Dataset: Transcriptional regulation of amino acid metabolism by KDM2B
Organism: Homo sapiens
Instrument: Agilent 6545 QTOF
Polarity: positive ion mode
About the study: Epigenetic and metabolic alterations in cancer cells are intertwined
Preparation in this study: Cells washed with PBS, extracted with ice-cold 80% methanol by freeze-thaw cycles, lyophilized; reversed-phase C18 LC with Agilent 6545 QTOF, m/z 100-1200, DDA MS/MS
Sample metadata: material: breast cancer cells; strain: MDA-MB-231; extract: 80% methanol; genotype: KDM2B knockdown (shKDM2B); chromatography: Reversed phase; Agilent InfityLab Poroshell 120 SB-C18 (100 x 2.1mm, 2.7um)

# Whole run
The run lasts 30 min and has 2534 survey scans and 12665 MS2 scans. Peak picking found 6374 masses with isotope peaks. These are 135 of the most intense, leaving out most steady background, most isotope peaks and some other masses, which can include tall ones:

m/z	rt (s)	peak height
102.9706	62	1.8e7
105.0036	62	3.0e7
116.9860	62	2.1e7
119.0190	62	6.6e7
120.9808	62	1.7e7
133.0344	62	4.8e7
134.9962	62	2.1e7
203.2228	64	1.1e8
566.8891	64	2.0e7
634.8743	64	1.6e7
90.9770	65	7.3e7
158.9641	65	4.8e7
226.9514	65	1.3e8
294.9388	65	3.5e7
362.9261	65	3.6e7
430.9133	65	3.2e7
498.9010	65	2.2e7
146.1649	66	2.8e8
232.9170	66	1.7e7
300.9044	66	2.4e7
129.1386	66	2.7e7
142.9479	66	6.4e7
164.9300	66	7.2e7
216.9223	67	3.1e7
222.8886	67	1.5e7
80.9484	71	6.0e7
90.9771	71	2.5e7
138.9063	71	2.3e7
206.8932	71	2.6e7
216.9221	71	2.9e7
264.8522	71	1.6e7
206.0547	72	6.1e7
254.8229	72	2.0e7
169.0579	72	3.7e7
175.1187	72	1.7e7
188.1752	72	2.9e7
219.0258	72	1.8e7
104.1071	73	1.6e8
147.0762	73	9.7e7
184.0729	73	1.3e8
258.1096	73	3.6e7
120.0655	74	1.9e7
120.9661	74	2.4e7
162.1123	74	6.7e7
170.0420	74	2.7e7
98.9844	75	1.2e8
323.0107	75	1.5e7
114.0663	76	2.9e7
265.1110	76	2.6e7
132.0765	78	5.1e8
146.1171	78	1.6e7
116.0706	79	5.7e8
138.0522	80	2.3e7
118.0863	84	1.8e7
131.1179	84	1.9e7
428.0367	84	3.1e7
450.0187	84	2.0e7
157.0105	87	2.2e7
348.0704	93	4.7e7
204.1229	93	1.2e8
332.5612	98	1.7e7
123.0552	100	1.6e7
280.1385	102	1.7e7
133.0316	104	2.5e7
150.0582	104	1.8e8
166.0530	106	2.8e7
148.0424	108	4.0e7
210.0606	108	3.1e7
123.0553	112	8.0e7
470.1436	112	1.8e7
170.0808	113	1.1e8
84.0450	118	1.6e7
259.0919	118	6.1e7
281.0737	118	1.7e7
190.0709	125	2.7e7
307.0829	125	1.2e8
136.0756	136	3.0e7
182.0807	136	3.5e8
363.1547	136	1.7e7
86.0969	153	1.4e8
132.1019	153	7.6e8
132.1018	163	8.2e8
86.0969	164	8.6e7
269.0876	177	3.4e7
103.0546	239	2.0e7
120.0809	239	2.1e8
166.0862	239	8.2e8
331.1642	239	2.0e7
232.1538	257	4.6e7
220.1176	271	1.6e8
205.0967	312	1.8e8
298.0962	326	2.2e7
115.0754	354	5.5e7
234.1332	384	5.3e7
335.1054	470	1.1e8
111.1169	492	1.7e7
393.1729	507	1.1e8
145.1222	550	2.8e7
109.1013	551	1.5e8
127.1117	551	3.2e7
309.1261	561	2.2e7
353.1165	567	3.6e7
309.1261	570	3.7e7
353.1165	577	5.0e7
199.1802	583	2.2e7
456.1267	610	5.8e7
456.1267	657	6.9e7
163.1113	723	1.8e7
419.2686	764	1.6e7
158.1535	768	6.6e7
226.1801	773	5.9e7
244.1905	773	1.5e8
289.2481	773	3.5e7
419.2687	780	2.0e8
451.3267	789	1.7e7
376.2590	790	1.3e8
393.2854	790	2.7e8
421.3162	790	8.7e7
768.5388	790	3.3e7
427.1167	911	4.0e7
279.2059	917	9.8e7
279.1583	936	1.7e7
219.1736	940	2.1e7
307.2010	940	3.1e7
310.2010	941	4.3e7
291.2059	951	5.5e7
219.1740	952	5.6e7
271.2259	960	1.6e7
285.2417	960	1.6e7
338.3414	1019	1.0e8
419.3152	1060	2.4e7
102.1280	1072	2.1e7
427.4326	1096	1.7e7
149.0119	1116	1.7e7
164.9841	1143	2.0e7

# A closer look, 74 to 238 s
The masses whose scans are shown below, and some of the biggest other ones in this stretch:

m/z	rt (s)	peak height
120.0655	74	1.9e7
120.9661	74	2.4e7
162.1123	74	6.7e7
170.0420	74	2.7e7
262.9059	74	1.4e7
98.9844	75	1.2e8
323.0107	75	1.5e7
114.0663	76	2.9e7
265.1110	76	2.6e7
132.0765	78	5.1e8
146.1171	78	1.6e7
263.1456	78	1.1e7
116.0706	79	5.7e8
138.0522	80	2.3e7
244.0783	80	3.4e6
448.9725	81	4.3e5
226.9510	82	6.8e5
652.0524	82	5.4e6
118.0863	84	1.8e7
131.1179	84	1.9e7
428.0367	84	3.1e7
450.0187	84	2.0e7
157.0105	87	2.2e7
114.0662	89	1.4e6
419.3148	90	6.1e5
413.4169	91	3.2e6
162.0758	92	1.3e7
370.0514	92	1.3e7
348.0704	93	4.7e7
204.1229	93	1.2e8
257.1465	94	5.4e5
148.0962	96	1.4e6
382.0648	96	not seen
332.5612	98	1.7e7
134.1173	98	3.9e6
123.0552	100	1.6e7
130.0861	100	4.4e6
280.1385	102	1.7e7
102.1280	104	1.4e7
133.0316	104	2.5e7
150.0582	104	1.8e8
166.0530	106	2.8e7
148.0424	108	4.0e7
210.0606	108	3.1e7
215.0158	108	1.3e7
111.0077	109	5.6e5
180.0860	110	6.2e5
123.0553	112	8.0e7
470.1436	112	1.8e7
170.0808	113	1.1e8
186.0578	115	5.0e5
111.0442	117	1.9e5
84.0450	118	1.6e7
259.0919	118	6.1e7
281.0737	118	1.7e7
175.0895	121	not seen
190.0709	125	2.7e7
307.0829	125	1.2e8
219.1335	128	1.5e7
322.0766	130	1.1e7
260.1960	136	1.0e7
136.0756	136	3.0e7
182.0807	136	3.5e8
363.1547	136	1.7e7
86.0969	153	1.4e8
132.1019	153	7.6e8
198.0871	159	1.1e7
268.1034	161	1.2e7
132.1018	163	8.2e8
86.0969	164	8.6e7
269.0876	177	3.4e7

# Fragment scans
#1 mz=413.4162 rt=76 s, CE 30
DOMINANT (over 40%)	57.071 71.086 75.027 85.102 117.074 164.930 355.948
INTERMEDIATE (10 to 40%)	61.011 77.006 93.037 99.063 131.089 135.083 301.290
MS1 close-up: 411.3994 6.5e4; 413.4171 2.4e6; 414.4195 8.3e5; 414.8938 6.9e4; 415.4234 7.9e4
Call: Fragments with one fitting formula: 85.102 C6H13+, 71.086 C5H11+.

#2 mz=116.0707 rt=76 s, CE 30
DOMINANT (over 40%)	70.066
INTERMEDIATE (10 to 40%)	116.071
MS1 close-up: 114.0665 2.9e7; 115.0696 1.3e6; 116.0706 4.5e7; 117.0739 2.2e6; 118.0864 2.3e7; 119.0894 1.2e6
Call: Ion formula C5H10NO2+; adduct and structure open. Possibly formed in the source.
Peaks: 70.066 C4H8N+ (CH2O2 lost); 116.071 C5H10NO2+ (precursor)

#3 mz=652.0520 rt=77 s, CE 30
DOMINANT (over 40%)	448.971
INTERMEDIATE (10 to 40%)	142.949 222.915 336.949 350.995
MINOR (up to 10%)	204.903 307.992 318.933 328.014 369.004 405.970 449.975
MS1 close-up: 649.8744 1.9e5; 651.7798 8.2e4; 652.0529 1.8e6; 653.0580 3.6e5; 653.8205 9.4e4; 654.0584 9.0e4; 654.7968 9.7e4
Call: Likely inorganic or metal-containing ion.

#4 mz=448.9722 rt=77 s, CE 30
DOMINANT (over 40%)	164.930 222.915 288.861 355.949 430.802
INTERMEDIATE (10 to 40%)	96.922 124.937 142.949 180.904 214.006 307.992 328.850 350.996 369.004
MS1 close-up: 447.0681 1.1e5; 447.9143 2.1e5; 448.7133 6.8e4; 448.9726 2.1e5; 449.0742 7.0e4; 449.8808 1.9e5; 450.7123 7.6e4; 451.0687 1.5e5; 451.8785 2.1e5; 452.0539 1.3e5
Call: Likely inorganic or metal-containing ion.

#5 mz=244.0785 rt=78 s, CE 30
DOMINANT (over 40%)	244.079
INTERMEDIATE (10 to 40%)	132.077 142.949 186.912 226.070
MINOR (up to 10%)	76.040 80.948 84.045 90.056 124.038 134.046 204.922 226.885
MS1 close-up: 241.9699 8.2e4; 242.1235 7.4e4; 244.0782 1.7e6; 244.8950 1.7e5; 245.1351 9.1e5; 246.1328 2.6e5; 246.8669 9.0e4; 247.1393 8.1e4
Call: Ion C8H15NNaO6+, likely [M+Na]+ of C8H15NO6; structure open.

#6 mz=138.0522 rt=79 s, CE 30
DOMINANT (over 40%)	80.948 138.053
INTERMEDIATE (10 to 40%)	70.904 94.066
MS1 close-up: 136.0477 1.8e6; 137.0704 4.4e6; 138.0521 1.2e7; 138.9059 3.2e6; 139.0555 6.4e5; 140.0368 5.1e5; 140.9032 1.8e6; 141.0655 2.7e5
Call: Ion formula C5H9NNaO2+; adduct and structure open. Another ion of the same compound would help confirm this.

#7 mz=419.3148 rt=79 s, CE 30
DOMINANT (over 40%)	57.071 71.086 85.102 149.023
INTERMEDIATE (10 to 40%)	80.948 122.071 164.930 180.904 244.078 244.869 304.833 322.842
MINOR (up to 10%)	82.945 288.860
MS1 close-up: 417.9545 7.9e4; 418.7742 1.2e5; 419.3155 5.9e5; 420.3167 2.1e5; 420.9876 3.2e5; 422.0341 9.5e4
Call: Ion C26H43O4+, likely [M+H]+ of C26H42O4; structure open. A better scan would help confirm this.
Peaks: 57.071 C4H9+; 71.086 C5H11+; 85.102 C6H13+; 149.023 C8H5O3+
Possible structures for C26H42O4 [M+H]+ (probability): 21% Maxacalcitol, C=C1C(=CC=C2CCCC3(C)C2CCC3C(C)OCCC(C)(C)O)CC(O)CC1O; 8% Diisononyl phthalate, CC(C)CCCCCCOC(=O)c1ccccc1C(=O)OCCCCCCC(C)C; 5% bis(4,5-dimethylheptyl) benzene-1,2-dicarboxylate, CCC(C)C(C)CCCOC(=O)c1ccccc1C(=O)OCCCC(C)C(C)CC; 4% Octyl decyl phthalate, CCCCCCCCCCOC(=O)c1ccccc1C(=O)OCCCCCCCC; 3% Bis(3,5,5-trimethylhexyl) phthalate, CC(CCOC(=O)c1ccccc1C(=O)OCCC(C)CC(C)(C)C)CC(C)(C)C; 59% not listed

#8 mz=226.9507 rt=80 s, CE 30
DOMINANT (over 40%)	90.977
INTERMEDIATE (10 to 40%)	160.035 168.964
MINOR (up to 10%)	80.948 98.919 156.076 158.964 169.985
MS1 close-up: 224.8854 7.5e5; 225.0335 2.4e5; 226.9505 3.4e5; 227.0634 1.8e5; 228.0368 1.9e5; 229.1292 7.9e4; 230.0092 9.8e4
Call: Likely salt cluster ion.

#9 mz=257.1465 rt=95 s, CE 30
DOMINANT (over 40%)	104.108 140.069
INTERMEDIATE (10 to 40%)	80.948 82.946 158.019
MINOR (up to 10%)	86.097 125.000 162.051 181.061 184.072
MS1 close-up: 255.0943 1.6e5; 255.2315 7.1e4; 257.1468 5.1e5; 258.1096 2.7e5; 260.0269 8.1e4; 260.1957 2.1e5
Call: Ion formula C10H22N2NaO4+; adduct and structure open. Another ion of the same compound would help confirm this.
Peaks: 86.097 C5H12N+; 104.108 C5H14NO+; 140.069 C5H11NNaO2+

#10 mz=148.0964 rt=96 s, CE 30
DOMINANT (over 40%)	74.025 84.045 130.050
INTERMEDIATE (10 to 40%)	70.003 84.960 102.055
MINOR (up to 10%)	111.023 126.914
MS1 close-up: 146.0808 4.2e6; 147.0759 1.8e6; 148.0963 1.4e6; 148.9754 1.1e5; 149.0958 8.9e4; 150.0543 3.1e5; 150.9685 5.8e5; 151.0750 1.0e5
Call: Ion formula C6H14NO3+; adduct and structure open.
Peaks: 74.025 C2H4NO2+ (C4H10O lost); 84.045 C4H6NO+; 102.055 C4H8NO2+ (C2H6O lost)

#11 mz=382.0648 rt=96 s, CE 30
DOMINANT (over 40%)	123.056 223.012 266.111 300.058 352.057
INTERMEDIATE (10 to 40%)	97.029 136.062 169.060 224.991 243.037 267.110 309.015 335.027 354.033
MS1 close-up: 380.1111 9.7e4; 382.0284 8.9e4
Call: Level 4: C16H14F2N3O4S+.
Peaks: 123.056 C6H7N2O+; 223.012 C7H7F2NO3S+•; 243.037 C13H5F2N2O+; 266.111 C13H14F2N3O+; 309.015 C13H7F2N2O3S+ (C3H7NO lost); 352.057 C15H12F2N3O3S+ (CH2O lost)

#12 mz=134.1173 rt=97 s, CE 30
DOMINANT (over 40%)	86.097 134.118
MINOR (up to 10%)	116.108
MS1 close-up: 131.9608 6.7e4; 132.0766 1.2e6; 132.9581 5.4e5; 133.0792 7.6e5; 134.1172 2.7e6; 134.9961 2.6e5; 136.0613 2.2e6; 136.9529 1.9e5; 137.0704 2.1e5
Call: Ion formula C6H16NO2+; adduct and structure open. Class: Organonitrogen compounds.
Peaks: 86.097 C5H12N+ (CH4O2 lost); 116.108 C6H14NO+ (H2O lost); 134.118 C6H16NO2+ (precursor)

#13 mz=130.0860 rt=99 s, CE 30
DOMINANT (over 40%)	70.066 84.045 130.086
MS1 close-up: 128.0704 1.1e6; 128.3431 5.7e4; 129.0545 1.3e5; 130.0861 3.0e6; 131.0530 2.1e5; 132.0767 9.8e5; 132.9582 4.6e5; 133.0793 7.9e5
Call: Ion formula C6H12NO2+; adduct and structure open. Possibly formed in the source.
Peaks: 70.066 C4H8N+ (C2H4O2 lost); 84.045 C4H6NO+ (C2H6O lost); 130.086 C6H12NO2+ (precursor)

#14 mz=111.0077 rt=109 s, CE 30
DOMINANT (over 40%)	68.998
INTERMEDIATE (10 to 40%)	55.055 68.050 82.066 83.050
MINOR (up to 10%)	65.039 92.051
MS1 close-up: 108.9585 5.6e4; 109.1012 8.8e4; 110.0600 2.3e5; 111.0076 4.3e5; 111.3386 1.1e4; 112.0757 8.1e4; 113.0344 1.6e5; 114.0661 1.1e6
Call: Ion formula C5H3O3+; adduct and structure open. Possibly formed in the source.
Peaks: 68.998 C3HO2+ (C2H2O lost)

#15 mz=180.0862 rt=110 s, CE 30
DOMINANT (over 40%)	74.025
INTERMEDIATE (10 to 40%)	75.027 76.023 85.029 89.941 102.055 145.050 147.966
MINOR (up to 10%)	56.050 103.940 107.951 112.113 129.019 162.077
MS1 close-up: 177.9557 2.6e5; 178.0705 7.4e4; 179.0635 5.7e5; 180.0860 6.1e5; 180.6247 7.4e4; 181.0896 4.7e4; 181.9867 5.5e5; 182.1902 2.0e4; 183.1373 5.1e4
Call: Ion formula C6H14NO5+; adduct and structure open.
Peaks: 56.050 C3H6N+; 74.025 C2H4NO2+; 85.029 C4H5O2+; 102.055 C4H8NO2+ (C2H6O3 lost); 145.050 C6H9O4+ (H2O + NH3 lost); 162.077 C6H12NO4+ (H2O lost)

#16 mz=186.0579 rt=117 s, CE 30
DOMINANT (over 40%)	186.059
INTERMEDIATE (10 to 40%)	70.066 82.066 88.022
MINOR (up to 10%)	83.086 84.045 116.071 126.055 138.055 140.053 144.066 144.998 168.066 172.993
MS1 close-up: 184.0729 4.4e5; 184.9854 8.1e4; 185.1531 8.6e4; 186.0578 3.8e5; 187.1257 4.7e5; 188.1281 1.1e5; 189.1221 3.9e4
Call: Ion formula C8H12NO2S+; adduct and structure open.
Peaks: 70.066 C4H8N+; 82.066 C5H8N+; 83.086 C6H11+; 84.045 C4H6NO+; 88.022 C3H6NS+ (C5H6O2 lost); 116.071 C5H10NO2+ (C3H2S lost); 126.055 C6H8NO2+ (C2H4S lost); 138.055 C7H8NO2+ (CH4S lost); 140.053 C7H10NS+ (CH2O2 lost); 186.059 C8H12NO2S+ (precursor)

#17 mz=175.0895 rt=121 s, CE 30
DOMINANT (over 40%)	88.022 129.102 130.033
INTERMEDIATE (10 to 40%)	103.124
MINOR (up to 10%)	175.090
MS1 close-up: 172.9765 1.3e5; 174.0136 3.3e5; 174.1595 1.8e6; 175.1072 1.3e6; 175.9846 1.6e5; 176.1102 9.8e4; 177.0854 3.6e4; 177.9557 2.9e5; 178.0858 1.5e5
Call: Ion formula C7H15N2OS+; adduct and structure open.
Peaks: 88.022 C3H6NS+ (C4H9NO lost); 103.124 C5H15N2+ (C2OS lost); 129.102 C6H13N2O+ (CH2S lost); 130.033 C5H8NOS+ (C2H7N lost); 175.090 C7H15N2OS+ (precursor)
Possible structures for C7H14N2OS [M+H]+ (probability): 6% N,N-dimethylmorpholine-4-carbothioamide, CN(C)C(=S)N1CCOCC1; 4% S-(2-aminoethyl) pyrrolidine-2-carbothioate, NCCSC(=O)C1CCCN1; 90% not listed

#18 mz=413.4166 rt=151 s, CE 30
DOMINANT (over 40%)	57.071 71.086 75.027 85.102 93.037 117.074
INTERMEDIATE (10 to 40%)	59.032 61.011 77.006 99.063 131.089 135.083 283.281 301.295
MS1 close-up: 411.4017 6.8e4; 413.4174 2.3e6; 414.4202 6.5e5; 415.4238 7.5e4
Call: Fragments with one fitting formula: 85.102 C6H13+, 71.086 C5H11+.

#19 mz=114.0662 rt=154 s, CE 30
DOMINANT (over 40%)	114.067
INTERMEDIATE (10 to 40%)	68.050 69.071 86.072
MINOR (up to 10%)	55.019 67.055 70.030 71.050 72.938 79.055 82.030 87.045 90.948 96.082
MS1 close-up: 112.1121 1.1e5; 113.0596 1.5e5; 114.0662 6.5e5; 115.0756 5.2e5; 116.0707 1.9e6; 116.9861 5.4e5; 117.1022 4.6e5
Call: Ion formula probably C4H8N3O+.

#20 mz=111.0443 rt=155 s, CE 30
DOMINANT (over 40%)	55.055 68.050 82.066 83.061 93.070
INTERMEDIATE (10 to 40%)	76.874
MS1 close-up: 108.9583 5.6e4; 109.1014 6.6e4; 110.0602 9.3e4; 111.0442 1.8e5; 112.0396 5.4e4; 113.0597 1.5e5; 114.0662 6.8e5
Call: Ion formula probably C6H7O2+. A better scan would help confirm this.

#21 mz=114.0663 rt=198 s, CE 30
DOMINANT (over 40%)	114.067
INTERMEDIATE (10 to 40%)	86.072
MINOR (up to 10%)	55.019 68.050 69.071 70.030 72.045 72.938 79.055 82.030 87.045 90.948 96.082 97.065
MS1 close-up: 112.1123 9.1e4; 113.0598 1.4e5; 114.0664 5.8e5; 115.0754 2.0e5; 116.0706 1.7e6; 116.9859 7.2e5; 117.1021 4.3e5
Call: Ion formula probably C4H8N3O+.

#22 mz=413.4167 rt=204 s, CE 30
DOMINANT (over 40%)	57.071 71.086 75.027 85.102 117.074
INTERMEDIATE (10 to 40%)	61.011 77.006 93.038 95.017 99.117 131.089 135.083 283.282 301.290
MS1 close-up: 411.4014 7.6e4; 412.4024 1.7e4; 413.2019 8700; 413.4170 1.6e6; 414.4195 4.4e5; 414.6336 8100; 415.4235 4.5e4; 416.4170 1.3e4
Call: Fragments with one fitting formula: 99.117 C7H15+, 85.102 C6H13+, 71.086 C5H11+.

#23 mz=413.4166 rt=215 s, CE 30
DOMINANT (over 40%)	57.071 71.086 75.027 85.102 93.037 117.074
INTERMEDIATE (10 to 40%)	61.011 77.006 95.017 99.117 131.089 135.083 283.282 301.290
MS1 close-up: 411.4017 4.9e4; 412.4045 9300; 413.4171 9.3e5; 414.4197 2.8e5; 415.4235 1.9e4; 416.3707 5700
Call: Fragments with one fitting formula: 99.117 C7H15+, 85.102 C6H13+, 71.086 C5H11+.

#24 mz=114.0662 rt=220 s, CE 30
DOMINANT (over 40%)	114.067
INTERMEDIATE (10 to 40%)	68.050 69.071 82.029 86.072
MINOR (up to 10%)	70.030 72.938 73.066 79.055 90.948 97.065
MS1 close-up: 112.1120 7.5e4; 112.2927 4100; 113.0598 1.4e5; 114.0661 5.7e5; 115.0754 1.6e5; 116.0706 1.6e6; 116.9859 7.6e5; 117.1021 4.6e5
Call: Ion formula probably C4H8N3O+.

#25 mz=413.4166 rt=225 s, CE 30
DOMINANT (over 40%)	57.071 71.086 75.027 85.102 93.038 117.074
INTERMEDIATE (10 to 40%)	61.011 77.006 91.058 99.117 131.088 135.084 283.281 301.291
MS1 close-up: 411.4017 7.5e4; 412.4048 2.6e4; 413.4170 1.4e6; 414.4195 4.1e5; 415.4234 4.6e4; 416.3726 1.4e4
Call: Fragments with one fitting formula: 99.117 C7H15+, 85.102 C6H13+.

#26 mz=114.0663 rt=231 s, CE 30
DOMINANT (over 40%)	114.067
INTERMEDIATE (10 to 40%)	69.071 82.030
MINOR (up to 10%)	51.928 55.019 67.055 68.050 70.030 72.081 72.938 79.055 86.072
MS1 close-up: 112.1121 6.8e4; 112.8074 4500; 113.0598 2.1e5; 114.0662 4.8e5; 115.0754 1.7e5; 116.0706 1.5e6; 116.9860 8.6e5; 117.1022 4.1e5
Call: Ion formula probably C4H8N3O+.

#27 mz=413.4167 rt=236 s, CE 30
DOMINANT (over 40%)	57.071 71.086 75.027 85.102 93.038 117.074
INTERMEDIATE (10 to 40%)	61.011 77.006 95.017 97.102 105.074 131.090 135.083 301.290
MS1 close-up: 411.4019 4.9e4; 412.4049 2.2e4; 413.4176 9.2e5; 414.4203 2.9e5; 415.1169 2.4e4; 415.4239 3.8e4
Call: Fragments with one fitting formula: 97.102 C7H13+, 85.102 C6H13+, 71.086 C5H11+.

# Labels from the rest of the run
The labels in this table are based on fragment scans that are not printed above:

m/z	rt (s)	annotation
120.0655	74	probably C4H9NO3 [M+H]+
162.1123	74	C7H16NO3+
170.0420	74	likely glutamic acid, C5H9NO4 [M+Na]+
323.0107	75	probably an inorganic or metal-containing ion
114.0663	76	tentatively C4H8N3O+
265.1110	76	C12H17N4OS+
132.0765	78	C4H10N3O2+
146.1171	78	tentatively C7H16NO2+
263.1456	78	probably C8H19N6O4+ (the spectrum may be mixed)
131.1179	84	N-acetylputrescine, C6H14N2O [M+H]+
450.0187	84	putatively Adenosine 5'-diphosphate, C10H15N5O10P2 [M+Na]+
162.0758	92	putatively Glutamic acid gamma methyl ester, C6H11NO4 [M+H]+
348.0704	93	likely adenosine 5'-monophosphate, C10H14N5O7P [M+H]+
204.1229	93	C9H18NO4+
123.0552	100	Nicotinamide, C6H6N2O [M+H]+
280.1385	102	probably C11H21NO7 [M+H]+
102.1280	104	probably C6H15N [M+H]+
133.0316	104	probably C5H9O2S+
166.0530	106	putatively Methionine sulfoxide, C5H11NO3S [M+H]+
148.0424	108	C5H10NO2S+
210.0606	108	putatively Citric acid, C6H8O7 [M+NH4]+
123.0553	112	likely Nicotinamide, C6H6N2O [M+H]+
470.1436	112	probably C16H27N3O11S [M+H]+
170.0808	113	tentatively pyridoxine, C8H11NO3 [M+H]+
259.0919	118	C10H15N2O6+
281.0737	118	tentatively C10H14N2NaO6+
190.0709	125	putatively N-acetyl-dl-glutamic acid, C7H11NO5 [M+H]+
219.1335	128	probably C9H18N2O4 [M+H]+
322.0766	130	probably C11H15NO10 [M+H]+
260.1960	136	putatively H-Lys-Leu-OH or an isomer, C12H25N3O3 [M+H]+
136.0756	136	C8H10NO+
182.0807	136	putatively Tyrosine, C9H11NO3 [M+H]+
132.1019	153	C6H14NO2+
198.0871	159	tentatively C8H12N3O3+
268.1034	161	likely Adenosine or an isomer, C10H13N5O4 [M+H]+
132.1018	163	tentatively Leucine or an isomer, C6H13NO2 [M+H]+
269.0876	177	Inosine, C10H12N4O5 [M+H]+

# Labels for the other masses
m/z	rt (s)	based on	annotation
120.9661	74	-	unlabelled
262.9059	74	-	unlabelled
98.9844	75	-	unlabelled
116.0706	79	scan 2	probably C5H10NO2+
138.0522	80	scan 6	probably C5H9NNaO2+
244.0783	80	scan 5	probably C8H15NO6 [M+Na]+
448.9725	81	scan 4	probably an inorganic or metal-containing ion
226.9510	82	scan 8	probably a salt cluster ion
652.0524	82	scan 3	probably an inorganic or metal-containing ion
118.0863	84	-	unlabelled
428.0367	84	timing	probably [M+H]+ of the molecule that gives 450.0187 (putatively Adenosine 5'-diphosphate)
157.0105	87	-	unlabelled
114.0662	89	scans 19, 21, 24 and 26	tentatively C4H8N3O+
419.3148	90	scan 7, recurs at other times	probably C26H42O4 [M+H]+ (perhaps background, or a peak's tail)
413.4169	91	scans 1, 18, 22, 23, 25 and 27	unlabelled
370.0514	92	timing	probably [M+Na]+ of the molecule that gives 348.0704 (likely adenosine 5'-monophosphate)
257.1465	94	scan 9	probably C10H22N2NaO4+
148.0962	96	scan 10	C6H14NO3+
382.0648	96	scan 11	C16H14F2N3O4S+ (not in the survey scan, so doubtful)
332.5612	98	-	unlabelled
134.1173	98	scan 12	C6H16NO2+
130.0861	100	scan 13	C6H12NO2+
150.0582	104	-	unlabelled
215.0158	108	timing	probably [M+Na]+ of the molecule that gives 210.0606 (putatively Citric acid)
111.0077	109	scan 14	probably C5H3O3+
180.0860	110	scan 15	C6H14NO5+
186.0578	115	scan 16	C8H12NO2S+
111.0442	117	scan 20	tentatively C6H7O2+
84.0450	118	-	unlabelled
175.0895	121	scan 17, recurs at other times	C7H15N2OS+ (not in the survey scan, so doubtful) (perhaps background, or a peak's tail)
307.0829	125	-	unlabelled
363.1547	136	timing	probably [2M+H]+ of the molecule that gives 182.0807 (putatively Tyrosine)
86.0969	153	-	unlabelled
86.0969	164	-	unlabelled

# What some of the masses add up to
- At 84 s, 2 masses probably come from one molecule, putatively Adenosine 5'-diphosphate (C10H15N5O10P2): 450.0187 [M+Na]+ and 428.0367 [M+H]+.
- At 93 s, 2 masses probably come from one molecule, likely adenosine 5'-monophosphate (C10H14N5O7P): 348.0704 [M+H]+ and 370.0514 [M+Na]+.
- At 108 s, 2 masses probably come from one molecule, putatively Citric acid (C6H8O7): 210.0606 [M+NH4]+ and 215.0158 [M+Na]+.
- At 136 s, 2 masses probably come from one molecule, putatively Tyrosine (C9H11NO3): 182.0807 [M+H]+ and 363.1547 [2M+H]+.